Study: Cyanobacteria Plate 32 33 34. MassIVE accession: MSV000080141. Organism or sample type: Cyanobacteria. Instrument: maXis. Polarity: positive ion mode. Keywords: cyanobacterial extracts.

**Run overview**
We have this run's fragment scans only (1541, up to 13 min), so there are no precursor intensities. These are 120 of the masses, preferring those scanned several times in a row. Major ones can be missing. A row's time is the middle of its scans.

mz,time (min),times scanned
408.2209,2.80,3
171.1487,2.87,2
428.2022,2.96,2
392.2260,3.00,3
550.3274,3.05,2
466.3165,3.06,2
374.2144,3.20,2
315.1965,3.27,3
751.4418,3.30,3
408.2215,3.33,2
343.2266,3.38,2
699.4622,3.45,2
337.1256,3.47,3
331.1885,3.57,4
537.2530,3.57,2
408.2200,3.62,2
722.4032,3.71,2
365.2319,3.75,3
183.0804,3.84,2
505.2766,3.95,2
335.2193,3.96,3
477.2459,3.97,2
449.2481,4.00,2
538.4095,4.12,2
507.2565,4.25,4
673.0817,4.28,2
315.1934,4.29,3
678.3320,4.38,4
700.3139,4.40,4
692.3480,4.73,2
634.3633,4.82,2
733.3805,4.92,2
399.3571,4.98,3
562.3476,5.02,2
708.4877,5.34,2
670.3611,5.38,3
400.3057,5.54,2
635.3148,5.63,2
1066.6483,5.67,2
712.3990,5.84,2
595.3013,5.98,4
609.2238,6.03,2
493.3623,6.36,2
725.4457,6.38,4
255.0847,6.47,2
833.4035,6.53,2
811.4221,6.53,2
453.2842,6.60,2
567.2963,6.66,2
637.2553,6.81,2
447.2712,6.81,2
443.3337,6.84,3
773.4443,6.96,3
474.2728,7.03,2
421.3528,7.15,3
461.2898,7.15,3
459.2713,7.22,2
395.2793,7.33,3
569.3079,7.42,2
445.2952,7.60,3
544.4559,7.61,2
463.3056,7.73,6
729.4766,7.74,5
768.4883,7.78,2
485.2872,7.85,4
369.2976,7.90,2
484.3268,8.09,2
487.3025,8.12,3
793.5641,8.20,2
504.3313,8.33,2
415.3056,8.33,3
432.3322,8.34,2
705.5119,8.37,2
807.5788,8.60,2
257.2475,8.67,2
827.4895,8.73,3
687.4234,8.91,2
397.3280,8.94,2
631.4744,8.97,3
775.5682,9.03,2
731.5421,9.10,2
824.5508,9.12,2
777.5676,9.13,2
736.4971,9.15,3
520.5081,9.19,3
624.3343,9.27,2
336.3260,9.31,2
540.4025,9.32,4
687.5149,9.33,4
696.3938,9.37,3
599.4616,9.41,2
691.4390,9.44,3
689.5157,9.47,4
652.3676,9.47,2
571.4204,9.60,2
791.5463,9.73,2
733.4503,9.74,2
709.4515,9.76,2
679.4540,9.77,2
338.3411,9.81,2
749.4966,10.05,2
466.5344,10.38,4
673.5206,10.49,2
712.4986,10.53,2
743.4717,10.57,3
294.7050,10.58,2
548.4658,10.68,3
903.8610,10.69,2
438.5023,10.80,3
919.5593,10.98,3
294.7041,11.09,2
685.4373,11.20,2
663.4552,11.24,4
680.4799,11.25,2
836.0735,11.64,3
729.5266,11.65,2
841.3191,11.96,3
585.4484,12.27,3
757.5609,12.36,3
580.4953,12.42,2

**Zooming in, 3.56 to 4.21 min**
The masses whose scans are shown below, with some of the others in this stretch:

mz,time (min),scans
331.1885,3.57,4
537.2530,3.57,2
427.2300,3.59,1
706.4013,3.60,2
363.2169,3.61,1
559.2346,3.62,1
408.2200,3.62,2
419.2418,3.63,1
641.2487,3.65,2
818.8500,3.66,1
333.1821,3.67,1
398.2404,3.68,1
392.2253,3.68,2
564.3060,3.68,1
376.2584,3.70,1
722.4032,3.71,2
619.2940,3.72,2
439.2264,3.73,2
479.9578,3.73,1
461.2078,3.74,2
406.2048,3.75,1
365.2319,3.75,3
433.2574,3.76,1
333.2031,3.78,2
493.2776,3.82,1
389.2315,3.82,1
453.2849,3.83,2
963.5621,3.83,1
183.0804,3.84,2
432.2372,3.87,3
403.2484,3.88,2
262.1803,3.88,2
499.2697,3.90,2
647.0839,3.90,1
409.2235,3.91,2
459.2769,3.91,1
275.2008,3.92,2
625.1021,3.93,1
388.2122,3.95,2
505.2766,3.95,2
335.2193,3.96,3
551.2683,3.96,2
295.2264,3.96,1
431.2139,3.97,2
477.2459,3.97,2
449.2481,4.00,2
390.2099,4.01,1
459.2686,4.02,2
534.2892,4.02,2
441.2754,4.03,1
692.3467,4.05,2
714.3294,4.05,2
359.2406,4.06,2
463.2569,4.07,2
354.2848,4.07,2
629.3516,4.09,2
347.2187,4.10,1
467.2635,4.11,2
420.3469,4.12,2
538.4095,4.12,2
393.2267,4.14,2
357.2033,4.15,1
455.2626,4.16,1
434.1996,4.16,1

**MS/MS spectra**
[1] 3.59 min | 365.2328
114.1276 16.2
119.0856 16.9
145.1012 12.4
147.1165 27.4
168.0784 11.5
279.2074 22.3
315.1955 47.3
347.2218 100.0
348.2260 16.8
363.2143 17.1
C21H33O5+; most likely C21H32O5 as [M+H]+. No structure assigned.
Peak assignments:
347.2218 C21H31O4+ (H2O lost)
315.1955 C20H27O3+
168.0784 C9H12O3+•
147.1165 C11H15+
145.1012 C11H13+
119.0856 C9H11+

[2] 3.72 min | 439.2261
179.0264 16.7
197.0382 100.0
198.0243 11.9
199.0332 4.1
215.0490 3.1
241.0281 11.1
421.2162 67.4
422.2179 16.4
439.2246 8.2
Mass differences fit H2O to 421.2162. Candidate ion formulas, none certain: C22H35N2O5S+, score 0.46. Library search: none.

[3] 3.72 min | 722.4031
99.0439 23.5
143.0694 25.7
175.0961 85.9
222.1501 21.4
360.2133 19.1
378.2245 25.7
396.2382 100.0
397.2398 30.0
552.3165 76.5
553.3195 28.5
No formula scored well. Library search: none.

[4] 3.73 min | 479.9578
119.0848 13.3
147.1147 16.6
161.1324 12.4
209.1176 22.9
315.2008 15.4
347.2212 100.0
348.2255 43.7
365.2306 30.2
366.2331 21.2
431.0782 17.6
By mass alone: 161.1324 C12H17+, 119.0848 C9H11+. No formula scored well. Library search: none.

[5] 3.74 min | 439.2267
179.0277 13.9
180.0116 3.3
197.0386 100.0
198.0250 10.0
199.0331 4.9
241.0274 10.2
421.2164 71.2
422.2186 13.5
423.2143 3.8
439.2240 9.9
Mass differences fit H2O to 421.2164. Candidate ion formulas, none certain: C22H35N2O5S+, score 0.35. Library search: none.

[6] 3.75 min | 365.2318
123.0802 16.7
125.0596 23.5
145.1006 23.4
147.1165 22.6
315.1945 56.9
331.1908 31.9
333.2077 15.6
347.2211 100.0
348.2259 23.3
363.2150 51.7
Ion formula C21H33O5+; adduct and structure open.
Peak assignments:
347.2211 C21H31O4+ (H2O lost)
333.2077 C20H29O4+ (CH4O lost)
331.1908 C20H27O4+
315.1945 C20H27O3+
147.1165 C11H15+
145.1006 C11H13+
125.0596 C7H9O2+
123.0802 C8H11O+

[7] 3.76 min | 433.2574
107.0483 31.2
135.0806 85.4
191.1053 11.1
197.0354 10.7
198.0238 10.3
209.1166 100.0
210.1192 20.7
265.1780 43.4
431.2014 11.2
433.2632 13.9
[M+H]+ of C25H36O6; best candidate, uncertain: CCCCOCC(O)COc1ccc(C(C)(C)c2ccc(OCC(O)CO)cc2)cc1.
Candidates for C25H36O6 [M+H]+, with the chance of each:
CCCCOCC(O)COc1ccc(C(C)(C)c2ccc(OCC(O)CO)cc2)cc1: 51%
CC(C)COCC(O)COc1ccc(C(C)(C)c2ccc(OCC(O)CO)cc2)cc1 (in silico): 3%
not listed: 46%
Peak assignments:
433.2632 precursor
265.1780 C16H25O3+ (C9H12O3 lost)
209.1166 C12H17O3+
191.1053 C12H15O2+
135.0806 C9H11O+
107.0483 C7H7O+

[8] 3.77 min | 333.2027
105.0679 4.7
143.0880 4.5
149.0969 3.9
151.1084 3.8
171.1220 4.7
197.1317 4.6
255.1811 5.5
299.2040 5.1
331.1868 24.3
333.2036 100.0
Ion formula probably C18H30NaO4+. This scan alone may not settle the call.

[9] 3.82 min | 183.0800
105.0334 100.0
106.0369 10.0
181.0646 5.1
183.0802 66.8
[M+H]+ of C13H10O; best candidate, uncertain: Benzophenone, O=C(c1ccccc1)c1ccccc1. This scan alone may not settle the call.
Candidates for C13H10O [M+H]+, with the chance of each:
Benzophenone, O=C(c1ccccc1)c1ccccc1: 66%
1-phenylhepta-3,5-diyn-1-one, CC#CC#CCC(=O)c1ccccc1: 6%
2-cyclopenta-2,4-dien-1-ylidene-1-phenylethanone, O=C(C=C1C=CC=C1)c1ccccc1: 3%
C=C1C=CC=C1C(=O)c1ccccc1 (in silico): 3%
not listed: 22%
Peak assignments:
183.0802 precursor
105.0334 C7H5O+ (C6H6 lost)

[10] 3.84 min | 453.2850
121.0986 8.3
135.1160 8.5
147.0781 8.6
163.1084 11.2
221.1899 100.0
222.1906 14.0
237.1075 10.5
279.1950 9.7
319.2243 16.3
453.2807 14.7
Ion formula probably C25H41O7+.
Peak assignments:
453.2807 precursor
279.1950 C17H27O3+ (C8H14O4 lost)
221.1899 C15H25O+
135.1160 C10H15+

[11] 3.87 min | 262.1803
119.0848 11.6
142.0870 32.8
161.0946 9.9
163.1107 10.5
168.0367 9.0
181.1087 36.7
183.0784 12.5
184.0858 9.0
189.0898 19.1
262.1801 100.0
C16H24NO2+; most likely C16H23NO2 as [M+H]+. No structure assigned.
Peak assignments:
262.1801 precursor
189.0898 C12H13O2+ (C4H11N lost)
181.1087 C10H15NO2+•
163.1107 C11H15O+ (C5H9NO lost)
142.0870 C7H12NO2+ (C9H12 lost)
119.0848 C9H11+ (C7H13NO2 lost)

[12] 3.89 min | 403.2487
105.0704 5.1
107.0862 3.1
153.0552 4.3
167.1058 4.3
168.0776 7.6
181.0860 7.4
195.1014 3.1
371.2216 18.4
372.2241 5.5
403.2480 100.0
C24H35O5+; most likely C24H34O5 as [M+H]+. No structure assigned.
Peak assignments:
403.2480 precursor
371.2216 C23H31O4+ (CH4O lost)
195.1014 C11H15O3+
181.0860 C10H13O3+
168.0776 C9H12O3+•
167.1058 C10H15O2+
153.0552 C8H9O3+
107.0862 C8H11+
105.0704 C8H9+

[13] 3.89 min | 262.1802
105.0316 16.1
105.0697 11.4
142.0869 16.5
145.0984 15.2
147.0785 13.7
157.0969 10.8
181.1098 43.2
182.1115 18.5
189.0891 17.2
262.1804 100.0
C16H24NO2+; most likely C16H23NO2 as [M+H]+. No structure assigned.

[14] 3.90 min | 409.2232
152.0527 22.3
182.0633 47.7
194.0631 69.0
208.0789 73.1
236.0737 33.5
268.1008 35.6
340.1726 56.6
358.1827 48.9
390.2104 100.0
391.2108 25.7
No formula scored well. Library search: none.

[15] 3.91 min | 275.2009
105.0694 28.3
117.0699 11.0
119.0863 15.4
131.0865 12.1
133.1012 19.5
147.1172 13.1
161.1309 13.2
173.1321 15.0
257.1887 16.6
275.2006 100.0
Ion formula C18H27O2+; adduct and structure open. This scan alone may not settle the call.
Peak assignments:
275.2006 precursor
257.1887 C18H25O+ (H2O lost)
173.1321 C13H17+ (C5H10O2 lost)
147.1172 C11H15+ (C7H12O2 lost)
133.1012 C10H13+ (C8H14O2 lost)
131.0865 C10H11+ (C8H16O2 lost)
119.0863 C9H11+ (C9H16O2 lost)
117.0699 C9H9+ (C9H18O2 lost)
105.0694 C8H9+ (C10H18O2 lost)

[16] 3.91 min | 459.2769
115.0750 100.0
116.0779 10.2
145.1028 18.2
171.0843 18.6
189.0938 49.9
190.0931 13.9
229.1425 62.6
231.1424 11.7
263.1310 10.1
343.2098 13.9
No formula scored well. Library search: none.

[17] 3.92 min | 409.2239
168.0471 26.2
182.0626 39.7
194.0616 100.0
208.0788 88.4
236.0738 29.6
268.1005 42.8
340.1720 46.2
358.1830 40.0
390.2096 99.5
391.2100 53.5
No formula scored well. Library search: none.

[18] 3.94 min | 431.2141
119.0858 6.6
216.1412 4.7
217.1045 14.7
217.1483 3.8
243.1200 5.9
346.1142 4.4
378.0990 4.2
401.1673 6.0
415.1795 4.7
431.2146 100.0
Ion formula probably C18H31N4O8+. The call may need more than this one scan.
Peak assignments:
431.2146 precursor
415.1795 C17H27N4O8+ (CH4 lost)
401.1673 C16H25N4O8+ (C2H6 lost)
243.1200 C7H19N2O7+ (C11H12N2O lost)
119.0858 C9H11+

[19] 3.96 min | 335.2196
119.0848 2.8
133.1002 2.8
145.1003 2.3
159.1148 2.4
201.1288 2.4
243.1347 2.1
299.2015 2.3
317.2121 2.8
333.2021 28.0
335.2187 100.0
C18H32NaO4+; most likely C18H32O4 as [M+Na]+. No structure assigned.

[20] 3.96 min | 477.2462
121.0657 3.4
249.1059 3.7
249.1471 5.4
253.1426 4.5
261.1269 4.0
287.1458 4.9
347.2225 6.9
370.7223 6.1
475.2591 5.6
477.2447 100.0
Ion formula probably C24H38NaO8+.

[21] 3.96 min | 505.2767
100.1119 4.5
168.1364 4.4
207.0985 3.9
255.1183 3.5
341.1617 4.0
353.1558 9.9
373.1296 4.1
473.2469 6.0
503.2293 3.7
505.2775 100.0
By mass alone: 100.1119 C6H14N+. No formula scored well. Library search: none.

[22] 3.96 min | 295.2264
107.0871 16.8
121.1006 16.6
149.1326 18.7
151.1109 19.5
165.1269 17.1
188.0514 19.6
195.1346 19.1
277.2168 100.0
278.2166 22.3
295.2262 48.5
Ion formula C18H31O3+; adduct and structure open.
Peak assignments:
295.2262 precursor
277.2168 C18H29O2+ (H2O lost)
165.1269 C11H17O+ (C7H14O2 lost)
151.1109 C10H15O+ (C8H16O2 lost)
149.1326 C11H17+ (C7H14O3 lost)
121.1006 C9H13+ (C9H18O3 lost)

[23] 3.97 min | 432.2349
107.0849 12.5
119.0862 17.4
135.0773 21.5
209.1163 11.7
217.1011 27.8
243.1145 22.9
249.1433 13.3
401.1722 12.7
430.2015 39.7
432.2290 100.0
By mass alone: 119.0862 C9H11+, 107.0849 C8H11+. No formula scored well. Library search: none.

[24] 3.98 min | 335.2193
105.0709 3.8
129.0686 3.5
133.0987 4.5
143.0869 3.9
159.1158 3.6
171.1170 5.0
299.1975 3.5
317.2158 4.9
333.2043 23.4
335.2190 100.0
Ion formula probably C18H32NaO4+.

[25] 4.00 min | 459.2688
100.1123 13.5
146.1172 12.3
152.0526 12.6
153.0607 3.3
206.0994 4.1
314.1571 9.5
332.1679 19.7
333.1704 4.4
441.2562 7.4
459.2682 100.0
Ion formula probably C26H39N2O3S+.
Peak assignments:
459.2682 precursor
441.2562 C26H37N2O2S+ (H2O lost)
332.1679 C19H26NO2S+ (C7H13NO lost)
314.1571 C19H24NOS+ (C7H15NO2 lost)
206.0994 C12H16NS+
153.0607 C8H11NS+•
152.0526 C8H10NS+
146.1172 C7H16NO2+
100.1123 C6H14N+

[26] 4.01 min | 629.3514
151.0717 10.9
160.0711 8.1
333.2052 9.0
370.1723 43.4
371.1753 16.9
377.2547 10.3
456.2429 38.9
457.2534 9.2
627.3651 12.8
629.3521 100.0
Ion formula probably C33H49N4O8+. This scan alone may not settle the call.
Peak assignments:
629.3521 precursor
457.2534 C22H37N2O8+ (C11H12N2 lost)
370.1723 C17H26N2O7+•
160.0711 C5H10N3O3+
151.0717 C4H11N2O4+

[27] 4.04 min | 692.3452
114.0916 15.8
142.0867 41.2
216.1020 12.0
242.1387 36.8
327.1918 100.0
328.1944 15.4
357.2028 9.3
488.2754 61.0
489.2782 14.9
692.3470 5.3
C37H50N5O6S+; most likely C37H49N5O6S as [M+H]+. No structure assigned. This ion alone may not settle the call.
Peak assignments:
692.3470 precursor
327.1918 C16H27N2O5+
216.1020 C13H14NO2+
142.0867 C7H12NO2+
114.0916 C6H12NO+

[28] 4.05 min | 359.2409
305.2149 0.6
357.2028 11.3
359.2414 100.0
Ion formula probably C17H36NaO6+. This ion alone may not settle the call.

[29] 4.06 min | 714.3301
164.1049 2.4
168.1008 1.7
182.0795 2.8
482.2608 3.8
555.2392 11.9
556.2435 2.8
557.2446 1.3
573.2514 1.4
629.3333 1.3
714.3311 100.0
Appears at about the same time as scan 27, and together they fit one molecule, C37H49N5O6S, as [M+H]+ there and [M+Na]+ here. That would make the ion C37H49N5NaO6S+.
Peak assignments:
714.3311 precursor
182.0795 C7H13NNaO3+
164.1049 C8H15NNaO+

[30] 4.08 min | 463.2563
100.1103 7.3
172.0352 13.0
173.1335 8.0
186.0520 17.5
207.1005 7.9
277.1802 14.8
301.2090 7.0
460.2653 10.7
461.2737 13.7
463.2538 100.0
Ion formula probably C26H36N2NaO4+. This scan alone may not settle the call.

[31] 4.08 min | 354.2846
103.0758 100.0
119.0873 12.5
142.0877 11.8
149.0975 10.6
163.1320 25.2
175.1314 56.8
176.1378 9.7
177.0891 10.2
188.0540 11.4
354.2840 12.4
By mass alone: 163.1320 C8H19O3+, 103.0758 C5H11O2+. No formula scored well. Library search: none.

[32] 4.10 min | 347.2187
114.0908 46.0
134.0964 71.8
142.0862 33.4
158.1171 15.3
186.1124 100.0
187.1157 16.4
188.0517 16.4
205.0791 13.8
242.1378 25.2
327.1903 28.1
By mass alone: 134.0964 C9H12N+. Candidate ion formulas, none certain: C16H31N2O6+, score 0.20. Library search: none.

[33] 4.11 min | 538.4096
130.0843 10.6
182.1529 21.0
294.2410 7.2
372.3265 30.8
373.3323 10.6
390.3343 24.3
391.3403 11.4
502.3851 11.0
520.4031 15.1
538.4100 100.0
Mass differences fit 2 H2O to 502.3851. No formula scored well. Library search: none.

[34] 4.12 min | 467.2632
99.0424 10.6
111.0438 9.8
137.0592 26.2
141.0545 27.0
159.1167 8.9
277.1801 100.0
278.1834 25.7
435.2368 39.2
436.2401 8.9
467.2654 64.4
Mass differences fit CH4O to 435.2368. By mass alone: 159.1167 C12H15+. No formula scored well. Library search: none.

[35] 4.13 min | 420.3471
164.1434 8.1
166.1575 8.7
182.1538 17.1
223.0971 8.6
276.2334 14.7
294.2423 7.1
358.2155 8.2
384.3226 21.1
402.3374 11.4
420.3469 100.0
Ion formula probably C26H46NO3+. This scan alone may not settle the call.

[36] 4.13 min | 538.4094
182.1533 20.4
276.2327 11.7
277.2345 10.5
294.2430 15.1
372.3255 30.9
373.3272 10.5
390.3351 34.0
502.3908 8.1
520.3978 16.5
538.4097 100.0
Mass differences fit H2O to 520.3978. No formula scored well. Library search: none.

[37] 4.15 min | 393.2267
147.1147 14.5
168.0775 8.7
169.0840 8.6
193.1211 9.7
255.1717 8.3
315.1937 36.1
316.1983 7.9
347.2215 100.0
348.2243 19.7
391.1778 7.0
C22H33O6+; most likely C22H32O6 as [M+H]+. No structure assigned.
Peak assignments:
347.2215 C21H31O4+ (CH2O2 lost)
315.1937 C20H27O3+ (C2H6O3 lost)
193.1211 C12H17O2+

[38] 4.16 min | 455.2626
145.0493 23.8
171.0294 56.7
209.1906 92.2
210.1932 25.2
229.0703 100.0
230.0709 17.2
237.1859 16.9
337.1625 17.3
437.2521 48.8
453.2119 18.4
Mass differences fit H2O to 437.2521. Candidate ion formulas, none certain: C23H36N4NaO4+, score 0.13. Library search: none.

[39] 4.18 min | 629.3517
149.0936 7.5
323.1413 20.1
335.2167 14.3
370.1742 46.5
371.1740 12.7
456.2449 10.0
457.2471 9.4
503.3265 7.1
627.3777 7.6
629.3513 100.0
Ion formula probably C33H49N4O8+. This scan alone may not settle the call.
Peak assignments:
629.3513 precursor
503.3265 C32H43N2O3+ (CH6N2O5 lost)
457.2471 C24H33N4O5+ (C9H16O3 lost)
456.2449 C22H36N2O8+•
371.1740 C21H25NO5+•
370.1742 C20H24N3O4+
335.2167 C15H31N2O6+
149.0936 C8H11N3+•

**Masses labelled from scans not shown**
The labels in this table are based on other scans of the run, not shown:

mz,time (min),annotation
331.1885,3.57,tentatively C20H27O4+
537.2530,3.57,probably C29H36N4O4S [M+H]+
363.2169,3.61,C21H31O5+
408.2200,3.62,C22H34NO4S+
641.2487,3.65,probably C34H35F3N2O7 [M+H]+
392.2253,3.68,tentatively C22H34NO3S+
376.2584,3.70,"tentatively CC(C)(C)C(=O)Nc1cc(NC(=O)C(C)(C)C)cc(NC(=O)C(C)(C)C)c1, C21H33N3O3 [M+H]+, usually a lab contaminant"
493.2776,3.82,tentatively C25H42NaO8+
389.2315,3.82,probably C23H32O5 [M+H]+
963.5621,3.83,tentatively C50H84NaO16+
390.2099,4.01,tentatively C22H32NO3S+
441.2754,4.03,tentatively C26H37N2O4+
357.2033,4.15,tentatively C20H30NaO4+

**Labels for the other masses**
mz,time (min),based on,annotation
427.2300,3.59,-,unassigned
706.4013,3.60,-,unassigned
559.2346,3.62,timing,probably [M+Na]+ of the molecule that gives 537.2530 (C29H36N4O4S)
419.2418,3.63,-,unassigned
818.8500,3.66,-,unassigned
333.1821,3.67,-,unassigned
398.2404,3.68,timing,"probably [M+Na]+ of the molecule that gives 376.2584 (C21H33N3O3), usually a lab contaminant"
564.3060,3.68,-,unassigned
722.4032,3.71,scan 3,unassigned
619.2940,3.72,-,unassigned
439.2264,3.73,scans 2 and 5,unassigned
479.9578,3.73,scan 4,unassigned
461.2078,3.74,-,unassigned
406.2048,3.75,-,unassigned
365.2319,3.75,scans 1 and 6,probably C21H32O5 [M+H]+
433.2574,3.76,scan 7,"tentatively CCCCOCC(O)COc1ccc(C(C)(C)c2ccc(OCC(O)CO)cc2)cc1, C25H36O6 [M+H]+"
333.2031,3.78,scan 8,tentatively C18H30NaO4+
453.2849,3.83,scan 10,tentatively C25H41O7+
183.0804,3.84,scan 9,"tentatively Benzophenone, C13H10O [M+H]+, usually a lab contaminant"
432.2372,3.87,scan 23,unassigned
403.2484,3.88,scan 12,probably C24H34O5 [M+H]+
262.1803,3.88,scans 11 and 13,probably C16H23NO2 [M+H]+
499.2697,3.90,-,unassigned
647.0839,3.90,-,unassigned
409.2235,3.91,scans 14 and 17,unassigned
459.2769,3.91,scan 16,unassigned
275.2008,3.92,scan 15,probably C18H27O2+
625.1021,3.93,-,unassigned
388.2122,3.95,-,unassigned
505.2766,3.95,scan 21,unassigned
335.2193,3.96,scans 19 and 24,probably C18H32O4 [M+Na]+
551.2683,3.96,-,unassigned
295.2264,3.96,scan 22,C18H31O3+
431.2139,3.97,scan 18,tentatively C18H31N4O8+
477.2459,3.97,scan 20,tentatively C24H38NaO8+
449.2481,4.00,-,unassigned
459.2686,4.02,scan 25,tentatively C26H39N2O3S+
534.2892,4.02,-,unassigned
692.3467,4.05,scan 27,probably C37H49N5O6S [M+H]+
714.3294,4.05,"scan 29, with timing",probably [M+Na]+ of the molecule that gives 692.3467 (C37H49N5O6S)
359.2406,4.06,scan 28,tentatively C17H36NaO6+
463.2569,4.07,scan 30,tentatively C26H36N2NaO4+
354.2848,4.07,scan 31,unassigned
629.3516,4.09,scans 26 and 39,tentatively C33H49N4O8+
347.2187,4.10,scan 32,unassigned
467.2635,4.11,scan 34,unassigned
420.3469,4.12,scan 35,tentatively C26H46NO3+
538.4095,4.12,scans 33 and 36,unassigned
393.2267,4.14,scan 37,probably C22H32O6 [M+H]+
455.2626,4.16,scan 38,unassigned
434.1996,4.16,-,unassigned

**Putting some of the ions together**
- At 3.57 min, 2 masses probably come from one molecule, C29H36N4O4S: 537.2530 [M+H]+ and 559.2346 [M+Na]+.
- At 3.70 min, 2 masses probably come from one molecule, tentatively CC(C)(C)C(=O)Nc1cc(NC(=O)C(C)(C)C)cc(NC(=O)C(C)(C)C)c1 (C21H33N3O3), usually a lab contaminant: 376.2584 [M+H]+ and 398.2404 [M+Na]+.
- At 4.05 min, 2 masses probably come from one molecule, C37H49N5O6S: 692.3467 [M+H]+ and 714.3294 [M+Na]+.